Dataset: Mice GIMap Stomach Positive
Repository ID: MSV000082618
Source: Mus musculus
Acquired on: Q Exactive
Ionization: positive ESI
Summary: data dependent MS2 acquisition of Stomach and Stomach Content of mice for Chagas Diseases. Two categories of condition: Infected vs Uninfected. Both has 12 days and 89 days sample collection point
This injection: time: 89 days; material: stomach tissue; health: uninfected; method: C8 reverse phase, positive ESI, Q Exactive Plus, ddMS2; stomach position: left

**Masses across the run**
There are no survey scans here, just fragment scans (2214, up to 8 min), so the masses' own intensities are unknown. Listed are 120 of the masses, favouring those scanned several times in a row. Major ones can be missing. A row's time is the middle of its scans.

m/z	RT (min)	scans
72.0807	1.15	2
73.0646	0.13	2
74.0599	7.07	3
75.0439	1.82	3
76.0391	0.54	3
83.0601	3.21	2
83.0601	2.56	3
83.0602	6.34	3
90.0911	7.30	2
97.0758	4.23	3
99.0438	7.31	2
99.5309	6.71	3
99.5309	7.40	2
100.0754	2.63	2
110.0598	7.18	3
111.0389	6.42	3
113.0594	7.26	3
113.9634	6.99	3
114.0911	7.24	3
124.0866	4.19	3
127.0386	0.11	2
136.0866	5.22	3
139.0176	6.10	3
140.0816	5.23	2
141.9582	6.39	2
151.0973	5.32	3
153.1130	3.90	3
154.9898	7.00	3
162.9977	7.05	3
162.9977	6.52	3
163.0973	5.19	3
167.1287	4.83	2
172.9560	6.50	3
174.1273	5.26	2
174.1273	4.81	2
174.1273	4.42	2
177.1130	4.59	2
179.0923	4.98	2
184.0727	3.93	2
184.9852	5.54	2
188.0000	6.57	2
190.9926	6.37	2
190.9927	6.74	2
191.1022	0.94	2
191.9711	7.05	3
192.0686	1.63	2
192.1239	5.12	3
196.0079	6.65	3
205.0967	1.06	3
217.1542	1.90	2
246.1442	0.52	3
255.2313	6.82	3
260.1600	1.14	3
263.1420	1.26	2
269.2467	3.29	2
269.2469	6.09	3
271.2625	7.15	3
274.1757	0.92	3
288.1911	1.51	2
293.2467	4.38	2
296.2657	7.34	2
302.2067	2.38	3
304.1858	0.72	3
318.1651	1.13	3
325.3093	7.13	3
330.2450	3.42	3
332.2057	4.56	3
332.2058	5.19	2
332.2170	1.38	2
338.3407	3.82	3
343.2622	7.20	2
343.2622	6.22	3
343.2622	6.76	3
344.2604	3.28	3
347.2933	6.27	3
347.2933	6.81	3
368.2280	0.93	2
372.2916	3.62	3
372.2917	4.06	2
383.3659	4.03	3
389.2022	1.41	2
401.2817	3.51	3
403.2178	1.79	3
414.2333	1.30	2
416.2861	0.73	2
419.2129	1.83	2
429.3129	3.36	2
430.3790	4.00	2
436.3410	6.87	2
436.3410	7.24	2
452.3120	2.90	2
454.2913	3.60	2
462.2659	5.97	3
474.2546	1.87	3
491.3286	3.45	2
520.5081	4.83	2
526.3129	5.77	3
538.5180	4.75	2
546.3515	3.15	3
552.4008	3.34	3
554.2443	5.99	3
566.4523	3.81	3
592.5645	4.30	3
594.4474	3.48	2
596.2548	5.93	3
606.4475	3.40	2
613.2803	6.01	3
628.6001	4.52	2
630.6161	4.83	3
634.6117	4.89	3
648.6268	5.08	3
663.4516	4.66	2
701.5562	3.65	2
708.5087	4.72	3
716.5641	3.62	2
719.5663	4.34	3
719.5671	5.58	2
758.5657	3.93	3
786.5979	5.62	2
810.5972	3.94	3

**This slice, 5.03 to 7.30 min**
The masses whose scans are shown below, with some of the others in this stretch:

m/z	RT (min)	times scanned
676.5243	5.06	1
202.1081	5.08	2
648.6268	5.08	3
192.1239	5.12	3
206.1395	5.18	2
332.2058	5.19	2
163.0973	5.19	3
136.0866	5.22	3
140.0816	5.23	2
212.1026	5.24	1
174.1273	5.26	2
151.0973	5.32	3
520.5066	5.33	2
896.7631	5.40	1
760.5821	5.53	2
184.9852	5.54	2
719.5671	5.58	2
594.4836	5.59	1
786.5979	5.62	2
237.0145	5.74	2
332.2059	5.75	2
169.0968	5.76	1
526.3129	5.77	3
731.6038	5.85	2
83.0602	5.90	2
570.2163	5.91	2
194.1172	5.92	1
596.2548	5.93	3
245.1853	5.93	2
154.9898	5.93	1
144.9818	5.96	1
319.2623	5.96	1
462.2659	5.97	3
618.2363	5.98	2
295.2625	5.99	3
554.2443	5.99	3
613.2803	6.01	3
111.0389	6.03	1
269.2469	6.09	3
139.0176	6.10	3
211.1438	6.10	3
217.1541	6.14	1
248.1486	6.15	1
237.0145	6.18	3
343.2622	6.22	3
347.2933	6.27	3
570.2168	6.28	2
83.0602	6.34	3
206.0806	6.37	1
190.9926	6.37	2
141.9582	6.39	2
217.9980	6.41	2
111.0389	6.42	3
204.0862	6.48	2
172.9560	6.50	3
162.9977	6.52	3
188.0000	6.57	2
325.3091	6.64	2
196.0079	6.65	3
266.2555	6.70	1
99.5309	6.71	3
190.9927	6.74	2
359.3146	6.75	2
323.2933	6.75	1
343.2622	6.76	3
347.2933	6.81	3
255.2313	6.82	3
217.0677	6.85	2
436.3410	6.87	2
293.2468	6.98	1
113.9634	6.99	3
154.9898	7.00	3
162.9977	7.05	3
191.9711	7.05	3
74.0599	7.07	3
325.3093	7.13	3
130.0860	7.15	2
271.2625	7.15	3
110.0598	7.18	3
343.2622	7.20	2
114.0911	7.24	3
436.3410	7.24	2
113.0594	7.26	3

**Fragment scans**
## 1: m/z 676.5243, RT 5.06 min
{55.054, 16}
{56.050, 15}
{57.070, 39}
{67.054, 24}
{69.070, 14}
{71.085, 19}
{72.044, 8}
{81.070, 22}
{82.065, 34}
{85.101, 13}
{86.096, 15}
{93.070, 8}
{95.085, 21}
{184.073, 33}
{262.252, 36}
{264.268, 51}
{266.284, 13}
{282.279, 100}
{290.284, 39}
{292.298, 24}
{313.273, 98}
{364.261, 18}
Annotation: Best ion formula, uncertain: C37H75NO7P+. Confidence 0.84. Class: Glycerophospholipids.
Fragment ions:
- m/z 364.261 C18H39NO4P+
- m/z 313.273 C19H37O3+
- m/z 292.298 C20H38N+
- m/z 290.284 C20H36N+
- m/z 282.279 C18H36NO+
- m/z 266.284 C18H36N+
- m/z 264.268 C18H34N+
- m/z 262.252 C18H32N+
- m/z 184.073 C5H15NO4P+
- m/z 95.085 C7H11+
- m/z 93.070 C7H9+
- m/z 86.096 C5H12N+
- m/z 85.101 C6H13+
- m/z 82.065 C5H8N+
- m/z 81.070 C6H9+
- m/z 72.044 C3H6NO+
- m/z 71.085 C5H11+
- m/z 69.070 C5H9+
- m/z 67.054 C5H7+
- m/z 57.070 C4H9+
- m/z 56.050 C3H6N+
- m/z 55.054 C4H7+

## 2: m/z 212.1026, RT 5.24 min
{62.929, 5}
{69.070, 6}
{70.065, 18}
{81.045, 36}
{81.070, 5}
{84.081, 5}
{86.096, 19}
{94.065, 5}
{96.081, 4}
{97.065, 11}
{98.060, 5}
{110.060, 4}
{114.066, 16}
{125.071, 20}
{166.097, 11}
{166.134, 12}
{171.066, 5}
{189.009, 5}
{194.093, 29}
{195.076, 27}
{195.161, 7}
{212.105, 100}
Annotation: Neutral losses: NH3 to 195.076, H2O to 194.093, CH2O2 to 166.097. Fragments with one fitting formula: 166.097 C8H12N3O+, 125.071 C6H9N2O+, 114.066 C4H8N3O+, 110.060 C6H8NO+, 98.060 C5H8NO+, 97.065 C6H9O+, 96.081 C6H10N+, 94.065 C6H8N+, 86.096 C5H12N+, 84.081 C5H10N+, 81.070 C6H9+, 81.045 C4H5N2+, 70.065 C4H8N+, 69.070 C5H9+. Commonly read as 86.096 (leucine or isoleucine immonium), 70.065 (proline immonium), though other structures fit.

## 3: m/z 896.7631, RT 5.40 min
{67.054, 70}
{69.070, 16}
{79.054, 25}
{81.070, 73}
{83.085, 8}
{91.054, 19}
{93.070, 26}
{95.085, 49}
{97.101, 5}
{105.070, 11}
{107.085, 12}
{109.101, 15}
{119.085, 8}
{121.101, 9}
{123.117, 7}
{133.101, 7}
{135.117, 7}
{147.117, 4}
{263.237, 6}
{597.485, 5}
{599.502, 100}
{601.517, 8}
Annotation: Best ion formula, uncertain: C57H102NO6+.
Fragment ions:
- m/z 601.517 C39H69O4+
- m/z 599.502 C39H67O4+
- m/z 597.485 C39H65O4+
- m/z 263.237 C18H31O+
- m/z 147.117 C11H15+
- m/z 135.117 C10H15+
- m/z 133.101 C10H13+
- m/z 123.117 C9H15+
- m/z 121.101 C9H13+
- m/z 119.085 C9H11+
- m/z 109.101 C8H13+
- m/z 107.085 C8H11+
- m/z 105.070 C8H9+
- m/z 97.101 C7H13+
- m/z 95.085 C7H11+
- m/z 93.070 C7H9+
- m/z 91.054 C7H7+
- m/z 83.085 C6H11+
- m/z 81.070 C6H9+
- m/z 79.054 C6H7+
- m/z 69.070 C5H9+
- m/z 67.054 C5H7+

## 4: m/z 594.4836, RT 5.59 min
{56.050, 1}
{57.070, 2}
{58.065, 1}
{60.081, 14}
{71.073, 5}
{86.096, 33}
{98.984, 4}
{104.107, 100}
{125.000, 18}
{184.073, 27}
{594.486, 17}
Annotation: The ion is C32H69NO6P+. Confidence 1.00. Class: Glycerophospholipids.
Fragment ions:
- m/z 594.486 precursor
- m/z 184.073 C5H15NO4P+
- m/z 125.000 C2H6O4P+
- m/z 104.107 C5H14NO+
- m/z 86.096 C5H12N+
- m/z 60.081 C3H10N+

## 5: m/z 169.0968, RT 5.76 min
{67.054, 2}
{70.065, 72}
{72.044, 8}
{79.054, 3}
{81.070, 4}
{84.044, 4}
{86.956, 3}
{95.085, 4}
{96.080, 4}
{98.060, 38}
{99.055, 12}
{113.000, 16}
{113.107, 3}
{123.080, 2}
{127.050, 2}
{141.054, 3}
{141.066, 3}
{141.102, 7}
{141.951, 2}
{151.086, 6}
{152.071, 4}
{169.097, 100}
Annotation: Ion C8H13N2O2+, likely [M+H]+ of C8H12N2O2; structure open. Confidence 0.75.
Structure candidates for C8H12N2O2 [M+H]+, most likely first:
- 0.38 Cyclo(-Ala-Pro), CC1N=C(O)C2CCCN2C1=O
- 0.03 3-methyl-6-prop-2-enylpiperazine-2,5-dione, C=CCC1NC(=O)C(C)NC1=O
- 0.59 none of these
Fragment ions:
- m/z 169.097 precursor
- m/z 152.071 C8H10NO2+ (loss of NH3)
- m/z 151.086 C8H11N2O+ (loss of H2O)
- m/z 141.102 C7H13N2O+ (loss of CO)
- m/z 99.055 C4H7N2O+ (loss of C4H6O)
- m/z 98.060 C5H8NO+ (loss of C3H5NO)
- m/z 96.080 C6H10N+ (loss of C2H3NO2)
- m/z 95.085 C7H11+ (loss of CH2N2O2)
- m/z 84.044 C4H6NO+ (loss of C4H7NO)
- m/z 81.070 C6H9+ (loss of C2H4N2O2)
- m/z 72.044 C3H6NO+ (loss of C5H7NO)
- m/z 70.065 C4H8N+ (loss of C4H5NO2)

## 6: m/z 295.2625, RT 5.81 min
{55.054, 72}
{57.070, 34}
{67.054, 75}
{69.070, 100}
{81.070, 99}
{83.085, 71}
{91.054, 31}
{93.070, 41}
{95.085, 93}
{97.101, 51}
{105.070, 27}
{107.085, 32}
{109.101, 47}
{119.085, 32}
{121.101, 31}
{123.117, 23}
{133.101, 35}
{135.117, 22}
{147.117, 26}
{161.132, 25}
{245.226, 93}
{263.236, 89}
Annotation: Tentatively the lipid FA 18:1;O methyl ester (C19H36O3, [M+H-H2O]+). Confidence 0.66.
Fragment ions:
- m/z 263.236 C18H31O+ (loss of CH4O)
- m/z 245.226 C18H29+
- m/z 161.132 C12H17+
- m/z 147.117 C11H15+
- m/z 135.117 C10H15+ (loss of C9H20O2)
- m/z 133.101 C10H13+
- m/z 123.117 C9H15+ (loss of C10H20O2)
- m/z 121.101 C9H13+ (loss of C10H22O2)
- m/z 119.085 C9H11+
- m/z 109.101 C8H13+ (loss of C11H22O2)
- m/z 107.085 C8H11+ (loss of C11H24O2)
- m/z 105.070 C8H9+
- m/z 97.101 C7H13+ (loss of C12H22O2)
- m/z 95.085 C7H11+
- m/z 93.070 C7H9+
- m/z 91.054 C7H7+
- m/z 83.085 C6H11+
- m/z 81.070 C6H9+
- m/z 69.070 C5H9+
- m/z 67.054 C5H7+
- m/z 57.070 C4H9+
- m/z 55.054 C4H7+

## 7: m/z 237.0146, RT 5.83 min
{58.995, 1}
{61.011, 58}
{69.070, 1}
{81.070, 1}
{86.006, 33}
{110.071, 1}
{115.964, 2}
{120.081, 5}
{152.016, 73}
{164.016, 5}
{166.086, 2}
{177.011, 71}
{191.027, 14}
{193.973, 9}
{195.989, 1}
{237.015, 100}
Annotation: [M+H]+ of C10H8N2OS2; best candidate, uncertain: 2-(4,5-dihydro-1,3-thiazol-2-yl)-1,3-benzothiazol-6-ol, Oc1ccc2nc(C3=NCCS3)sc2c1. Confidence 0.51. Class: Benzothiazoles.
Structure candidates for C10H8N2OS2 [M+H]+, most likely first:
- 0.51 2-(4,5-dihydro-1,3-thiazol-2-yl)-1,3-benzothiazol-6-ol, Oc1ccc2nc(C3=NCCS3)sc2c1
- 0.04 2-(4,5-dihydro-1,3-thiazol-2-yl)-1,2-benzothiazol-3-one, O=c1c2ccccc2sn1C1=NCCS1
- 0.04 2-(4,5-dihydro-1,3-thiazol-2-yl)-1,3-benzothiazol-4-ol, Oc1cccc2sc(C3=NCCS3)nc12
- 0.41 none of these
Fragment ions:
- m/z 237.015 precursor
- m/z 191.027 C9H7N2OS+ (loss of CH2S)
- m/z 177.011 C8H5N2OS+ (loss of C2H4S)
- m/z 164.016 C8H6NOS+ (loss of C2H3NS)
- m/z 152.016 C7H6NOS+ (loss of C3H3NS)
- m/z 86.006 C3H4NS+ (loss of C7H5NOS)
- m/z 61.011 C2H5S+ (loss of C8H4N2OS)

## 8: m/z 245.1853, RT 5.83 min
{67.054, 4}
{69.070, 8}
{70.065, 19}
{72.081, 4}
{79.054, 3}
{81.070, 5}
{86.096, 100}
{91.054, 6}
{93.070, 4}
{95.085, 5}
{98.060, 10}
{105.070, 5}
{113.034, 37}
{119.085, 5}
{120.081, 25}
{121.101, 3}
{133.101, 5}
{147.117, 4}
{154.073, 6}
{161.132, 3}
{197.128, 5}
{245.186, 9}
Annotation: [M+H]+ of C12H24N2O3; probably H-Leu-Ile-OH, CCC(C)C(NC(=O)C(N)CC(C)C)C(=O)O or a near isomer. Confidence 0.73. Class: Carboxylic acids and derivatives.
Structure candidates for C12H24N2O3 [M+H]+, most likely first:
- 0.05 H-Leu-Ile-OH, CCC(C)C(NC(=O)C(N)CC(C)C)C(=O)O
- 0.05 Leucylleucine, CC(C)CC(N)C(=O)NC(CC(C)C)C(=O)O
- 0.05 H-Ile-Leu-OH, CCC(C)C(N)C(=O)NC(CC(C)C)C(=O)O
- 0.04 Isoleucylisoleucine, CCC(C)C(N)C(=O)NC(C(=O)O)C(C)CC
- 0.81 none of these
Fragment ions:
- m/z 245.186 precursor
- m/z 197.128 C10H17N2O2+
- m/z 147.117 C11H15+
- m/z 133.101 C10H13+
- m/z 120.081 C8H10N+
- m/z 119.085 C9H11+
- m/z 113.034 C4H5N2O2+
- m/z 105.070 C8H9+
- m/z 98.060 C5H8NO+ (loss of C7H17NO2)
- m/z 95.085 C7H11+ (loss of C5H14N2O3)
- m/z 91.054 C7H7+
- m/z 86.096 C5H12N+ (loss of C7H13NO3)
- m/z 81.070 C6H9+ (loss of C6H16N2O3)
- m/z 70.065 C4H8N+ (loss of C8H17NO3)
- m/z 69.070 C5H9+ (loss of C7H16N2O3)
- m/z 67.054 C5H7+ (loss of C7H18N2O3)

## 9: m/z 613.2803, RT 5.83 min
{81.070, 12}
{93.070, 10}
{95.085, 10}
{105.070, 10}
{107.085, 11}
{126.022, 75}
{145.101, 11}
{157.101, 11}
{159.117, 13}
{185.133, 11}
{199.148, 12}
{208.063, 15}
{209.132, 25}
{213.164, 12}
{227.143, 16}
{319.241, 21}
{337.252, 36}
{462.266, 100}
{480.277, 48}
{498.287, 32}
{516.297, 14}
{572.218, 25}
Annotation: The ion is C26H49N2O10S2+. Confidence 0.97. Class: Steroids and steroid derivatives.
Fragment ions:
- m/z 516.297 C26H46NO7S+ (loss of H3NO3S)
- m/z 227.143 C16H19O+
- m/z 213.164 C16H21+
- m/z 209.132 C16H17+
- m/z 208.063 C7H14NO4S+
- m/z 199.148 C15H19+
- m/z 185.133 C14H17+
- m/z 159.117 C12H15+
- m/z 157.101 C12H13+
- m/z 145.101 C11H13+
- m/z 126.022 C2H8NO3S+
- m/z 107.085 C8H11+
- m/z 105.070 C8H9+
- m/z 95.085 C7H11+
- m/z 93.070 C7H9+
- m/z 81.070 C6H9+

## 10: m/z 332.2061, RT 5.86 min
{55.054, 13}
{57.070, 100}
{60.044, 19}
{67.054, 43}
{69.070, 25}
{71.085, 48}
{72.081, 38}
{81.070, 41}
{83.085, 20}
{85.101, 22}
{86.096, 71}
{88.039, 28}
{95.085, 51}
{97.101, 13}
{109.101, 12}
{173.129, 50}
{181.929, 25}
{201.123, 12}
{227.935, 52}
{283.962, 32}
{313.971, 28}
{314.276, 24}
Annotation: Ion C16H30NO6+, likely [M+H]+ of C16H29NO6; structure open. Confidence 0.82.
Fragment ions:
- m/z 109.101 C8H13+
- m/z 97.101 C7H13+
- m/z 95.085 C7H11+
- m/z 88.039 C3H6NO2+
- m/z 86.096 C5H12N+
- m/z 85.101 C6H13+
- m/z 83.085 C6H11+
- m/z 81.070 C6H9+
- m/z 72.081 C4H10N+
- m/z 71.085 C5H11+
- m/z 69.070 C5H9+
- m/z 67.054 C5H7+
- m/z 60.044 C2H6NO+
- m/z 57.070 C4H9+
- m/z 55.054 C4H7+

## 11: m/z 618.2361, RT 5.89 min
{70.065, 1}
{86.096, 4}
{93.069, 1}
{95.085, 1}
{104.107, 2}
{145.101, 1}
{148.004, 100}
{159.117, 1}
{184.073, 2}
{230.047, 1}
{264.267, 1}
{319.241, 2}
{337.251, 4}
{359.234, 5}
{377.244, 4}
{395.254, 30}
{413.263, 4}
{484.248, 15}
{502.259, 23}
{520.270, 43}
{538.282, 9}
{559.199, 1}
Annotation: [M+Na]+ of C26H45NO10S2; a weak lead is 3-Sulfocholyltaurine, CC(CCC(=O)NCCS(=O)(=O)O)C1CCC2C3C(O)CC4CC(OS(=O)(=O)O)CCC4(C)C3CC(O)C12C or something close to it. Confidence 0.52. Class: Steroids and steroid derivatives.
Structure candidates for C26H45NO10S2 [M+Na]+, most likely first:
- 0.14 3-Sulfocholyltaurine, CC(CCC(=O)NCCS(=O)(=O)O)C1CCC2C3C(O)CC4CC(OS(=O)(=O)O)CCC4(C)C3CC(O)C12C
- 0.09 CC(CCC(=O)NCCS(=O)(=O)O)C1CCC2C3C(OS(=O)(=O)O)CC4CC(O)CCC4(C)C3CC(O)C12C
- 0.07 CC(CCC(=O)NCCS(=O)(=O)O)C1CCC2C3C(OS(=O)(=O)O)C(O)C4CC(O)CCC4(C)C3CCC12C
- 0.70 none of these
Fragment ions:
- m/z 520.270 C26H43NNaO6S+ (loss of H2O4S)
- m/z 502.259 C25H42O8S+•
- m/z 484.248 C25H40O7S+•
- m/z 337.251 C24H33O+
- m/z 86.096 C5H12N+

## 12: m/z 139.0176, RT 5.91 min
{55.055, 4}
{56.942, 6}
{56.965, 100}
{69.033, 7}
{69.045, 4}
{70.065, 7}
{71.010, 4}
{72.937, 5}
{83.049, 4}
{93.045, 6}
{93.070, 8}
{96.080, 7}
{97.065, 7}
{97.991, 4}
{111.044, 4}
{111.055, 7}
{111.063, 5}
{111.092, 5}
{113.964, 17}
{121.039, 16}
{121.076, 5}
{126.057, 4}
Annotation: Reads as calcium adduct ion (CaC4H7N2O+). A better scan would help confirm this. Confidence 0.90.

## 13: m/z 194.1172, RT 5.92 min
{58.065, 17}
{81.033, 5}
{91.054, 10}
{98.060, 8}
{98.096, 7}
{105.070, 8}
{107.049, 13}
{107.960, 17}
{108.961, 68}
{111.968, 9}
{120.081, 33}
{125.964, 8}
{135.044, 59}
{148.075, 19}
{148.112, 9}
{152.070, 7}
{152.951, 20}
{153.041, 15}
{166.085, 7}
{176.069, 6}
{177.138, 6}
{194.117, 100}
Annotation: Ion C11H16NO2+, likely [M+H]+ of C11H15NO2; structure open. Confidence 0.81.
Fragment ions:
- m/z 194.117 precursor
- m/z 166.085 C9H12NO2+ (loss of C2H4)
- m/z 152.070 C8H10NO2+ (loss of C3H6)
- m/z 148.112 C10H14N+ (loss of CH2O2)
- m/z 148.075 C9H10NO+ (loss of C2H6O)
- m/z 135.044 C8H7O2+ (loss of C3H9N)
- m/z 120.081 C8H10N+ (loss of C3H6O2)
- m/z 107.049 C7H7O+ (loss of C4H9NO)
- m/z 105.070 C8H9+ (loss of C3H7NO2)
- m/z 98.096 C6H12N+ (loss of C5H4O2)
- m/z 98.060 C5H8NO+ (loss of C6H8O)
- m/z 91.054 C7H7+ (loss of C4H9NO2)
- m/z 81.033 C5H5O+ (loss of C6H11NO)
- m/z 58.065 C3H8N+ (loss of C8H8O2)

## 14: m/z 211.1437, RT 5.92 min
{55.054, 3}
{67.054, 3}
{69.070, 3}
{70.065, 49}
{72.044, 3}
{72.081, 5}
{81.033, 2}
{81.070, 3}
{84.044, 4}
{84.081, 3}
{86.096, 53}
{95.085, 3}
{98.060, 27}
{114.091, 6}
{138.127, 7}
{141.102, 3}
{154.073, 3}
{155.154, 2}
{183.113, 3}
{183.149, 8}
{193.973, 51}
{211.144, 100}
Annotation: [M+H]+ of C11H18N2O2; probably Cyclo(proline-leucine), CC(C)CC1NC(=O)C2CCCN2C1=O or a near isomer. Confidence 0.86. Class: Carboxylic acids and derivatives.
Structure candidates for C11H18N2O2 [M+H]+, most likely first:
- 0.48 Cyclo(proline-leucine), CC(C)CC1NC(=O)C2CCCN2C1=O
- 0.52 none of these
Fragment ions:
- m/z 211.144 precursor
- m/z 183.149 C10H19N2O+ (loss of CO)
- m/z 183.113 C9H15N2O2+ (loss of C2H4)
- m/z 155.154 C9H19N2+ (loss of C2O2)
- m/z 141.102 C7H13N2O+ (loss of C4H6O)
- m/z 138.127 C9H16N+ (loss of C2H3NO2)
- m/z 114.091 C6H12NO+ (loss of C5H7NO)
- m/z 98.060 C5H8NO+ (loss of C6H11NO)
- m/z 95.085 C7H11+ (loss of C4H8N2O2)
- m/z 86.096 C5H12N+ (loss of C6H7NO2)
- m/z 84.081 C5H10N+ (loss of C6H9NO2)
- m/z 84.044 C4H6NO+ (loss of C7H13NO)
- m/z 81.070 C6H9+ (loss of C5H10N2O2)
- m/z 81.033 C5H5O+ (loss of C6H14N2O)
- m/z 72.081 C4H10N+ (loss of C7H9NO2)
- m/z 72.044 C3H6NO+ (loss of C8H13NO)
- m/z 70.065 C4H8N+ (loss of C7H11NO2)
- m/z 69.070 C5H9+ (loss of C6H10N2O2)
- m/z 67.054 C5H7+ (loss of C6H12N2O2)
- m/z 55.054 C4H7+ (loss of C7H12N2O2)

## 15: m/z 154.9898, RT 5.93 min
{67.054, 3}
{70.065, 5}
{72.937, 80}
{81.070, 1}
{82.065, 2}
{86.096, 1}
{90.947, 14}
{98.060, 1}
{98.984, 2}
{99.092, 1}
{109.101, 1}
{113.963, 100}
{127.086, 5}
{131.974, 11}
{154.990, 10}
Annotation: Reads as inorganic or metal-containing ion. Confidence 0.80.

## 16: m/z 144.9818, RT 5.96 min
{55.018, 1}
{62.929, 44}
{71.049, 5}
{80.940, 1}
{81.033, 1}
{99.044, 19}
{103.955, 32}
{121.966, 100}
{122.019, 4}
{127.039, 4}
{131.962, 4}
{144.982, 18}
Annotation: Reads as inorganic or metal-containing ion. A better scan would help confirm this. Confidence 0.78.

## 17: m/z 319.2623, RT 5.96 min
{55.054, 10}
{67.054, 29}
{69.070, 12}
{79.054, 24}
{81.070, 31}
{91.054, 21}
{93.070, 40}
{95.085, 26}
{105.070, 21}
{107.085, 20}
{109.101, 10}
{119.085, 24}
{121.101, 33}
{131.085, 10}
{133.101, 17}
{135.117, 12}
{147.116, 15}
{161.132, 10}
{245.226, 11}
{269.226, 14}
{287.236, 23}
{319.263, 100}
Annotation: Tentatively the lipid FA 20:3;O methyl ester (C21H36O3, [M+H-H2O]+). Confidence 0.74.
Fragment ions:
- m/z 319.263 precursor
- m/z 287.236 C20H31O+ (loss of CH4O)
- m/z 269.226 C20H29+
- m/z 245.226 C18H29+ (loss of C3H6O2)
- m/z 161.132 C12H17+ (loss of C9H18O2)
- m/z 147.116 C11H15+ (loss of C10H20O2)
- m/z 135.117 C10H15+ (loss of C11H20O2)
- m/z 133.101 C10H13+ (loss of C11H22O2)
- m/z 131.085 C10H11+ (loss of C11H24O2)
- m/z 121.101 C9H13+ (loss of C12H22O2)
- m/z 119.085 C9H11+
- m/z 109.101 C8H13+
- m/z 107.085 C8H11+
- m/z 105.070 C8H9+
- m/z 95.085 C7H11+
- m/z 93.070 C7H9+
- m/z 91.054 C7H7+
- m/z 81.070 C6H9+
- m/z 79.054 C6H7+
- m/z 69.070 C5H9+
- m/z 67.054 C5H7+
- m/z 55.054 C4H7+

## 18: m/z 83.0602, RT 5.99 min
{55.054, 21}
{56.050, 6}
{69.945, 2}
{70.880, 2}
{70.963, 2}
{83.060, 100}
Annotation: Ion C4H7N2+, likely [M+H]+ of C4H6N2; structure open.

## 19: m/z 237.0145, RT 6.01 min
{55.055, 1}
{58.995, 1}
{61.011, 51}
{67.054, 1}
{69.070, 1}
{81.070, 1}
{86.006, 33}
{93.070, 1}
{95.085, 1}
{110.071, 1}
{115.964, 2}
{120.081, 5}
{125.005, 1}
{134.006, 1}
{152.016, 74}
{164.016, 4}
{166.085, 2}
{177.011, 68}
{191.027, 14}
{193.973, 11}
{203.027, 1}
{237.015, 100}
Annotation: [M+H]+ of C10H8N2OS2; best candidate, uncertain: 2-(4,5-dihydro-1,3-thiazol-2-yl)-1,3-benzothiazol-6-ol, Oc1ccc2nc(C3=NCCS3)sc2c1. Confidence 0.51. Class: Benzothiazoles.
Structure candidates for C10H8N2OS2 [M+H]+, most likely first:
- 0.51 2-(4,5-dihydro-1,3-thiazol-2-yl)-1,3-benzothiazol-6-ol, Oc1ccc2nc(C3=NCCS3)sc2c1
- 0.04 2-(4,5-dihydro-1,3-thiazol-2-yl)-1,2-benzothiazol-3-one, O=c1c2ccccc2sn1C1=NCCS1
- 0.04 2-(4,5-dihydro-1,3-thiazol-2-yl)-1,3-benzothiazol-4-ol, Oc1cccc2sc(C3=NCCS3)nc12
- 0.41 none of these
Fragment ions:
- m/z 237.015 precursor
- m/z 191.027 C9H7N2OS+ (loss of CH2S)
- m/z 177.011 C8H5N2OS+ (loss of C2H4S)
- m/z 164.016 C8H6NOS+ (loss of C2H3NS)
- m/z 152.016 C7H6NOS+ (loss of C3H3NS)
- m/z 86.006 C3H4NS+ (loss of C7H5NOS)
- m/z 61.011 C2H5S+ (loss of C8H4N2OS)

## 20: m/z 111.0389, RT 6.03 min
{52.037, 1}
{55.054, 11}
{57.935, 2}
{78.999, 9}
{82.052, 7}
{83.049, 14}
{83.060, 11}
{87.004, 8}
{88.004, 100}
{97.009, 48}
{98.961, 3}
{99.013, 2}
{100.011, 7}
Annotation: Unknown.

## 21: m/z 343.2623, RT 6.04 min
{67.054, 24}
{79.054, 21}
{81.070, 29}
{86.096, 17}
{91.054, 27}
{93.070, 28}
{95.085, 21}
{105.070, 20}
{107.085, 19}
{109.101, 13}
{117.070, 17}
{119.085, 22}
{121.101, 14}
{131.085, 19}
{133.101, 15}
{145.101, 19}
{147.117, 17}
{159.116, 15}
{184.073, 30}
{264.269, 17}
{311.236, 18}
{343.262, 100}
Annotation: Neutral losses: CH4O to 311.236. Fragments with one fitting formula: 159.116 C12H15+, 147.117 C11H15+, 145.101 C11H13+, 133.101 C10H13+, 131.085 C10H11+, 121.101 C9H13+, 119.085 C9H11+, 117.070 C9H9+, 109.101 C8H13+, 107.085 C8H11+, 105.070 C8H9+, 95.085 C7H11+, 93.070 C7H9+, 91.054 C7H7+, 86.096 C5H12N+, 81.070 C6H9+, 79.054 C6H7+, 67.054 C5H7+. Commonly read as 91.054 (benzyl or tropylium), though other structures fit.

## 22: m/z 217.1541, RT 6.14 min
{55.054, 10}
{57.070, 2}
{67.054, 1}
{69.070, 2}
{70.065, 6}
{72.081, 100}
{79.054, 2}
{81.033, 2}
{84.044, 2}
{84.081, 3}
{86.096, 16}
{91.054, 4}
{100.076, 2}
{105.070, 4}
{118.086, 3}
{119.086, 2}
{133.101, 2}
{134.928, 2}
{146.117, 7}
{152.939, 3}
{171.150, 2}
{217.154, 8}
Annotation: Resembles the [M+H]+ spectrum of ValylIsoleucine (CCC(C)C(NC(=O)C(N)C(C)C)C(=O)O, m/z 231.1703); the precursor differs by -CH2. So [M+H]+ of C10H20N2O3. Suggests one CH2 fewer (demethylated form or lower homolog). The link is tentative.
Fragment ions:
- m/z 217.154 precursor
- m/z 171.150 C9H19N2O+ (loss of CH2O2)
- m/z 118.086 C5H12NO2+ (loss of C5H9NO)
- m/z 86.096 C5H12N+ (loss of C5H9NO3)
- m/z 84.081 C5H10N+ (loss of C5H11NO3)
- m/z 72.081 C4H10N+ (loss of C6H11NO3)
- m/z 70.065 C4H8N+ (loss of C6H13NO3)
- m/z 55.054 C4H7+ (loss of C6H14N2O3)

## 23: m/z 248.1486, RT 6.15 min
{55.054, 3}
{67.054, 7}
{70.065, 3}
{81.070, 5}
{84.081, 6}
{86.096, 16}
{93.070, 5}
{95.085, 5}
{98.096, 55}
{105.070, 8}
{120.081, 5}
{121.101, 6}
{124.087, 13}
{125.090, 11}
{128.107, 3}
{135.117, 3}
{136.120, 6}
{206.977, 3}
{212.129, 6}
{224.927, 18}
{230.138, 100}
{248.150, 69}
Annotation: Ion C11H22NO5+, likely [M+H]+ of C11H21NO5; structure open. Confidence 0.85.
Structure candidates for C11H21NO5 [M+H]+, most likely first:
- 0.28 OCC1OC(O)(CN2CCCCC2)C(O)C1O
- 0.12 2-(piperidin-1-ylmethyl)oxane-2,3,4,5-tetrol, OC1COC(O)(CN2CCCCC2)C(O)C1O
- 0.06 OCC1(O)OC(CN2CCCCC2)C(O)C1O
- 0.04 OC1OC(CN2CCCCC2)C(O)C(O)C1O (in silico)
- 0.50 none of these
Fragment ions:
- m/z 248.150 precursor
- m/z 230.138 C11H20NO4+ (loss of H2O)
- m/z 212.129 C11H18NO3+ (loss of 2 H2O)
- m/z 121.101 C9H13+
- m/z 120.081 C8H10N+
- m/z 105.070 C8H9+
- m/z 98.096 C6H12N+ (loss of C5H10O5)
- m/z 95.085 C7H11+ (loss of C4H11NO5)
- m/z 93.070 C7H9+
- m/z 86.096 C5H12N+ (loss of C6H10O5)
- m/z 84.081 C5H10N+ (loss of C6H12O5)
- m/z 81.070 C6H9+ (loss of C5H13NO5)
- m/z 67.054 C5H7+ (loss of C6H15NO5)

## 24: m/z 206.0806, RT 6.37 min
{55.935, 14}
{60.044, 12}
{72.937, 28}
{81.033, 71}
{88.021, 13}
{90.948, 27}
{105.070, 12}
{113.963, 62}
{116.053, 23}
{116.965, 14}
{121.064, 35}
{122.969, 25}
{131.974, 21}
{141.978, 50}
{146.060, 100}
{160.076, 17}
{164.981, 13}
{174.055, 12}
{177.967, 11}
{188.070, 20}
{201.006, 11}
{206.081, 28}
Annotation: Ion C11H12NO3+, likely [M+H]+ of C11H11NO3; structure open.

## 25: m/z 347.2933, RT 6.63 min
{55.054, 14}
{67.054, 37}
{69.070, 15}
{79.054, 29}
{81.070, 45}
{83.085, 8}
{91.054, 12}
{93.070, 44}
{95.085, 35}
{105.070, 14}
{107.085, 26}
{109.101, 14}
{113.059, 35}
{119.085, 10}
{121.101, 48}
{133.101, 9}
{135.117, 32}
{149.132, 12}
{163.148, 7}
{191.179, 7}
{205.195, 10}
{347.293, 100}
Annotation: Tentatively the lipid FA 22:4 methyl ester (C23H38O2, [M+H]+). Confidence 0.59.
Fragment ions:
- m/z 347.293 precursor
- m/z 205.195 C15H25+ (loss of C8H14O2)
- m/z 191.179 C14H23+ (loss of C9H16O2)
- m/z 163.148 C12H19+ (loss of C11H20O2)
- m/z 149.132 C11H17+ (loss of C12H22O2)
- m/z 135.117 C10H15+
- m/z 133.101 C10H13+
- m/z 121.101 C9H13+
- m/z 119.085 C9H11+
- m/z 113.059 C6H9O2+
- m/z 109.101 C8H13+
- m/z 107.085 C8H11+
- m/z 105.070 C8H9+
- m/z 95.085 C7H11+
- m/z 93.070 C7H9+
- m/z 91.054 C7H7+
- m/z 83.085 C6H11+
- m/z 81.070 C6H9+
- m/z 79.054 C6H7+
- m/z 69.070 C5H9+
- m/z 67.054 C5H7+
- m/z 55.054 C4H7+

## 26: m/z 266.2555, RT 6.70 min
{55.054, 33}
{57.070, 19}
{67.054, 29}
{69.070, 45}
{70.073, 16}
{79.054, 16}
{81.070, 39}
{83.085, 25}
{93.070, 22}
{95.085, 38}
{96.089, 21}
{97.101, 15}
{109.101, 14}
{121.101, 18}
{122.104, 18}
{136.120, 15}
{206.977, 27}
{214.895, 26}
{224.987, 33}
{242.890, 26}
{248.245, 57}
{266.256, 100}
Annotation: Neutral losses: H2O to 248.245. Fragments with one fitting formula: 57.070 C4H9+, 55.054 C4H7+.

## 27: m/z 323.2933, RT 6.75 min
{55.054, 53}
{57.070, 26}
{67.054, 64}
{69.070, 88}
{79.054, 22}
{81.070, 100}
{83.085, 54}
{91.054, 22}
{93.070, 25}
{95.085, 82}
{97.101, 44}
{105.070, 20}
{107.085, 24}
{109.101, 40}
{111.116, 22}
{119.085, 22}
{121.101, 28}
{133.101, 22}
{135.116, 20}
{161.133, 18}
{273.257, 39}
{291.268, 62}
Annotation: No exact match. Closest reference: FA 18:1;O methyl ester ([M+H-H2O]+ 295.2632), shifted by +28.0313 (+C2H4). That gives C21H39O2+. Most simply C2H4 more (chain two carbons longer, or two methyls), position undetermined.
Fragment ions:
- m/z 291.268 C20H35O+ (loss of CH4O)
- m/z 273.257 C20H33+
- m/z 161.133 C12H17+
- m/z 135.116 C10H15+ (loss of C11H24O2)
- m/z 133.101 C10H13+
- m/z 121.101 C9H13+
- m/z 119.085 C9H11+
- m/z 111.116 C8H15+
- m/z 109.101 C8H13+
- m/z 107.085 C8H11+
- m/z 105.070 C8H9+
- m/z 97.101 C7H13+
- m/z 95.085 C7H11+
- m/z 93.070 C7H9+
- m/z 91.054 C7H7+
- m/z 83.085 C6H11+
- m/z 81.070 C6H9+
- m/z 79.054 C6H7+
- m/z 69.070 C5H9+
- m/z 67.054 C5H7+
- m/z 57.070 C4H9+
- m/z 55.054 C4H7+

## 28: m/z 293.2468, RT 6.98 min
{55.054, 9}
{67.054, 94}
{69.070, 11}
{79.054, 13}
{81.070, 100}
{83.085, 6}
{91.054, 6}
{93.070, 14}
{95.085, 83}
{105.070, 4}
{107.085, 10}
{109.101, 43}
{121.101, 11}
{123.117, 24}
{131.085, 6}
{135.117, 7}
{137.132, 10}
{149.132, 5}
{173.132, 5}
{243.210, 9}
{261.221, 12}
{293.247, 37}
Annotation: Tentatively the lipid FA 18:3 methyl ester (C19H32O2, [M+H]+). Confidence 0.59.
Fragment ions:
- m/z 293.247 precursor
- m/z 261.221 C18H29O+ (loss of CH4O)
- m/z 243.210 C18H27+
- m/z 149.132 C11H17+ (loss of C8H16O2)
- m/z 137.132 C10H17+ (loss of C9H16O2)
- m/z 135.117 C10H15+ (loss of C9H18O2)
- m/z 131.085 C10H11+
- m/z 123.117 C9H15+ (loss of C10H18O2)
- m/z 121.101 C9H13+ (loss of C10H20O2)
- m/z 109.101 C8H13+ (loss of C11H20O2)
- m/z 107.085 C8H11+ (loss of C11H22O2)
- m/z 105.070 C8H9+ (loss of C11H24O2)
- m/z 95.085 C7H11+ (loss of C12H22O2)
- m/z 93.070 C7H9+
- m/z 91.054 C7H7+
- m/z 83.085 C6H11+
- m/z 81.070 C6H9+
- m/z 79.054 C6H7+
- m/z 69.070 C5H9+
- m/z 67.054 C5H7+
- m/z 55.054 C4H7+

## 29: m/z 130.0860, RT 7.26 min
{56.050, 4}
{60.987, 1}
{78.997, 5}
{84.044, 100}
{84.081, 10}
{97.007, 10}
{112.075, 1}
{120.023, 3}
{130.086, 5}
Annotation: The ion is C6H12NO2+. Confidence 1.00.
Fragment ions:
- m/z 130.086 precursor
- m/z 84.081 C5H10N+ (loss of CH2O2)
- m/z 84.044 C4H6NO+ (loss of C2H6O)

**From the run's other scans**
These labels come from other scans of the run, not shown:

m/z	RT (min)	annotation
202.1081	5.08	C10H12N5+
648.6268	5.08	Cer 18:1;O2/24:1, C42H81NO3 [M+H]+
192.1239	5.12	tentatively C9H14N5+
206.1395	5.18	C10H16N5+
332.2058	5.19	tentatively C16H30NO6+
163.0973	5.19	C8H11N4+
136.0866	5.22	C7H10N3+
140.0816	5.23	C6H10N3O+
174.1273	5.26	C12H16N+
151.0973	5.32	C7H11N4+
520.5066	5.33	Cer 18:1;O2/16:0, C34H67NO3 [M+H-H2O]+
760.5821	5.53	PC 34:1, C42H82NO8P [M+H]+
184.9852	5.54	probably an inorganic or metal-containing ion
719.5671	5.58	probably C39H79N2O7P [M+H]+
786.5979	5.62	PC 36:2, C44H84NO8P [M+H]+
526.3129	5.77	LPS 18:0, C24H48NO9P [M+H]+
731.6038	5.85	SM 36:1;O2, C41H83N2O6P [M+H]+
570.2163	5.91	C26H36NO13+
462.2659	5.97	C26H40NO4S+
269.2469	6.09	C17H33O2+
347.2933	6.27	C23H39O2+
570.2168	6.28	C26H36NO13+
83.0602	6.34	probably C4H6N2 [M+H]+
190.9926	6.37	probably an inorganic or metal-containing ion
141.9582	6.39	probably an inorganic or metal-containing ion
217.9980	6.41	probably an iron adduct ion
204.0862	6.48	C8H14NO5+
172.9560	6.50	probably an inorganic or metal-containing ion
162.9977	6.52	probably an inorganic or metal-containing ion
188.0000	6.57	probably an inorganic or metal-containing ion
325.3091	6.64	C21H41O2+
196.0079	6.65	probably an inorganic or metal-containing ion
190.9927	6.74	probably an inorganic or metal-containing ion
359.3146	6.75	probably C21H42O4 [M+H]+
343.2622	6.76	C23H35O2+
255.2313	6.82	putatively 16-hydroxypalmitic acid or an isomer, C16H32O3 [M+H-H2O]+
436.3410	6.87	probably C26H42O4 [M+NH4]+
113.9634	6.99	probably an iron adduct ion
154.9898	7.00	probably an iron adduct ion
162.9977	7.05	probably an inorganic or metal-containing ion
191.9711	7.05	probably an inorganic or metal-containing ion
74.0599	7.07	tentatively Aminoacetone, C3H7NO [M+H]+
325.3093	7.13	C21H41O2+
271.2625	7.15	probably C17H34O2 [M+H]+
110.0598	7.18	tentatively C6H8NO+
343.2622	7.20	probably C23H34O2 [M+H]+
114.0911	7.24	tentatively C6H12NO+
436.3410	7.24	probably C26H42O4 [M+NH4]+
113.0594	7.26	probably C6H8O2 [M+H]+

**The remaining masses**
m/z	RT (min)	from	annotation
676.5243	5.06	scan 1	tentatively C37H75NO7P+
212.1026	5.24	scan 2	unlabelled
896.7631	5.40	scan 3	tentatively C57H102NO6+
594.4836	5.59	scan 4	C32H69NO6P+
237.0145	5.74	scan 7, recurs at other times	tentatively 2-(4,5-dihydro-1,3-thiazol-2-yl)-1,3-benzothiazol-6-ol, C10H8N2OS2 [M+H]+ (perhaps background, or a peak's tail)
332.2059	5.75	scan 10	probably C16H29NO6 [M+H]+
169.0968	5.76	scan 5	probably C8H12N2O2 [M+H]+
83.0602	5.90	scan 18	probably C4H6N2 [M+H]+
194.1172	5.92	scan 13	probably C11H15NO2 [M+H]+
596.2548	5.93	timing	probably [M+H]+ of the molecule that gives 618.2363 (tentatively 3-Sulfocholyltaurine or an isomer)
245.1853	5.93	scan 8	likely H-Leu-Ile-OH or an isomer, C12H24N2O3 [M+H]+
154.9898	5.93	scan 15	probably an inorganic or metal-containing ion
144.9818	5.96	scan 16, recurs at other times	probably an inorganic or metal-containing ion (perhaps background, or a peak's tail)
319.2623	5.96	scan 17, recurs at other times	tentatively FA 20:3;O methyl ester, C21H36O3 [M+H-H2O]+ (perhaps background, or a peak's tail)
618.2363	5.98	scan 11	tentatively 3-Sulfocholyltaurine or an isomer, C26H45NO10S2 [M+Na]+
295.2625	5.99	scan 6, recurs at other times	tentatively FA 18:1;O methyl ester, C19H36O3 [M+H-H2O]+ (perhaps background, or a peak's tail)
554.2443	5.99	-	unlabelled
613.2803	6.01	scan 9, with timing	probably [M+NH4]+ of the molecule that gives 618.2363 (tentatively 3-Sulfocholyltaurine or an isomer)
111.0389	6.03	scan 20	unlabelled
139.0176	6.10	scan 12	probably a calcium adduct ion
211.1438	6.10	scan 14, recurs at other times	likely Cyclo(proline-leucine) or an isomer, C11H18N2O2 [M+H]+ (perhaps background, or a peak's tail)
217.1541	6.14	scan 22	probably C10H20N2O3 [M+H]+
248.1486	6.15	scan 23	probably C11H21NO5 [M+H]+
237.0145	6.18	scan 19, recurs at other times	tentatively 2-(4,5-dihydro-1,3-thiazol-2-yl)-1,3-benzothiazol-6-ol, C10H8N2OS2 [M+H]+ (perhaps background, or a peak's tail)
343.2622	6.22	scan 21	unlabelled
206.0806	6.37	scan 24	probably C11H11NO3 [M+H]+
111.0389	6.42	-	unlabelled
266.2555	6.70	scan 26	unlabelled
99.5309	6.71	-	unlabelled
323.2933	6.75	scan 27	C21H39O2+
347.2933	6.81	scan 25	tentatively FA 22:4 methyl ester, C23H38O2 [M+H]+
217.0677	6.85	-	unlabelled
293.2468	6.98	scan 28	tentatively FA 18:3 methyl ester, C19H32O2 [M+H]+
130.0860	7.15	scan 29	C6H12NO2+

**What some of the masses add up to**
- At 5.98 min, 3 masses probably come from one molecule, tentatively 3-Sulfocholyltaurine or an isomer (C26H45NO10S2): 618.2363 [M+Na]+, 596.2548 [M+H]+ and 613.2803 [M+NH4]+.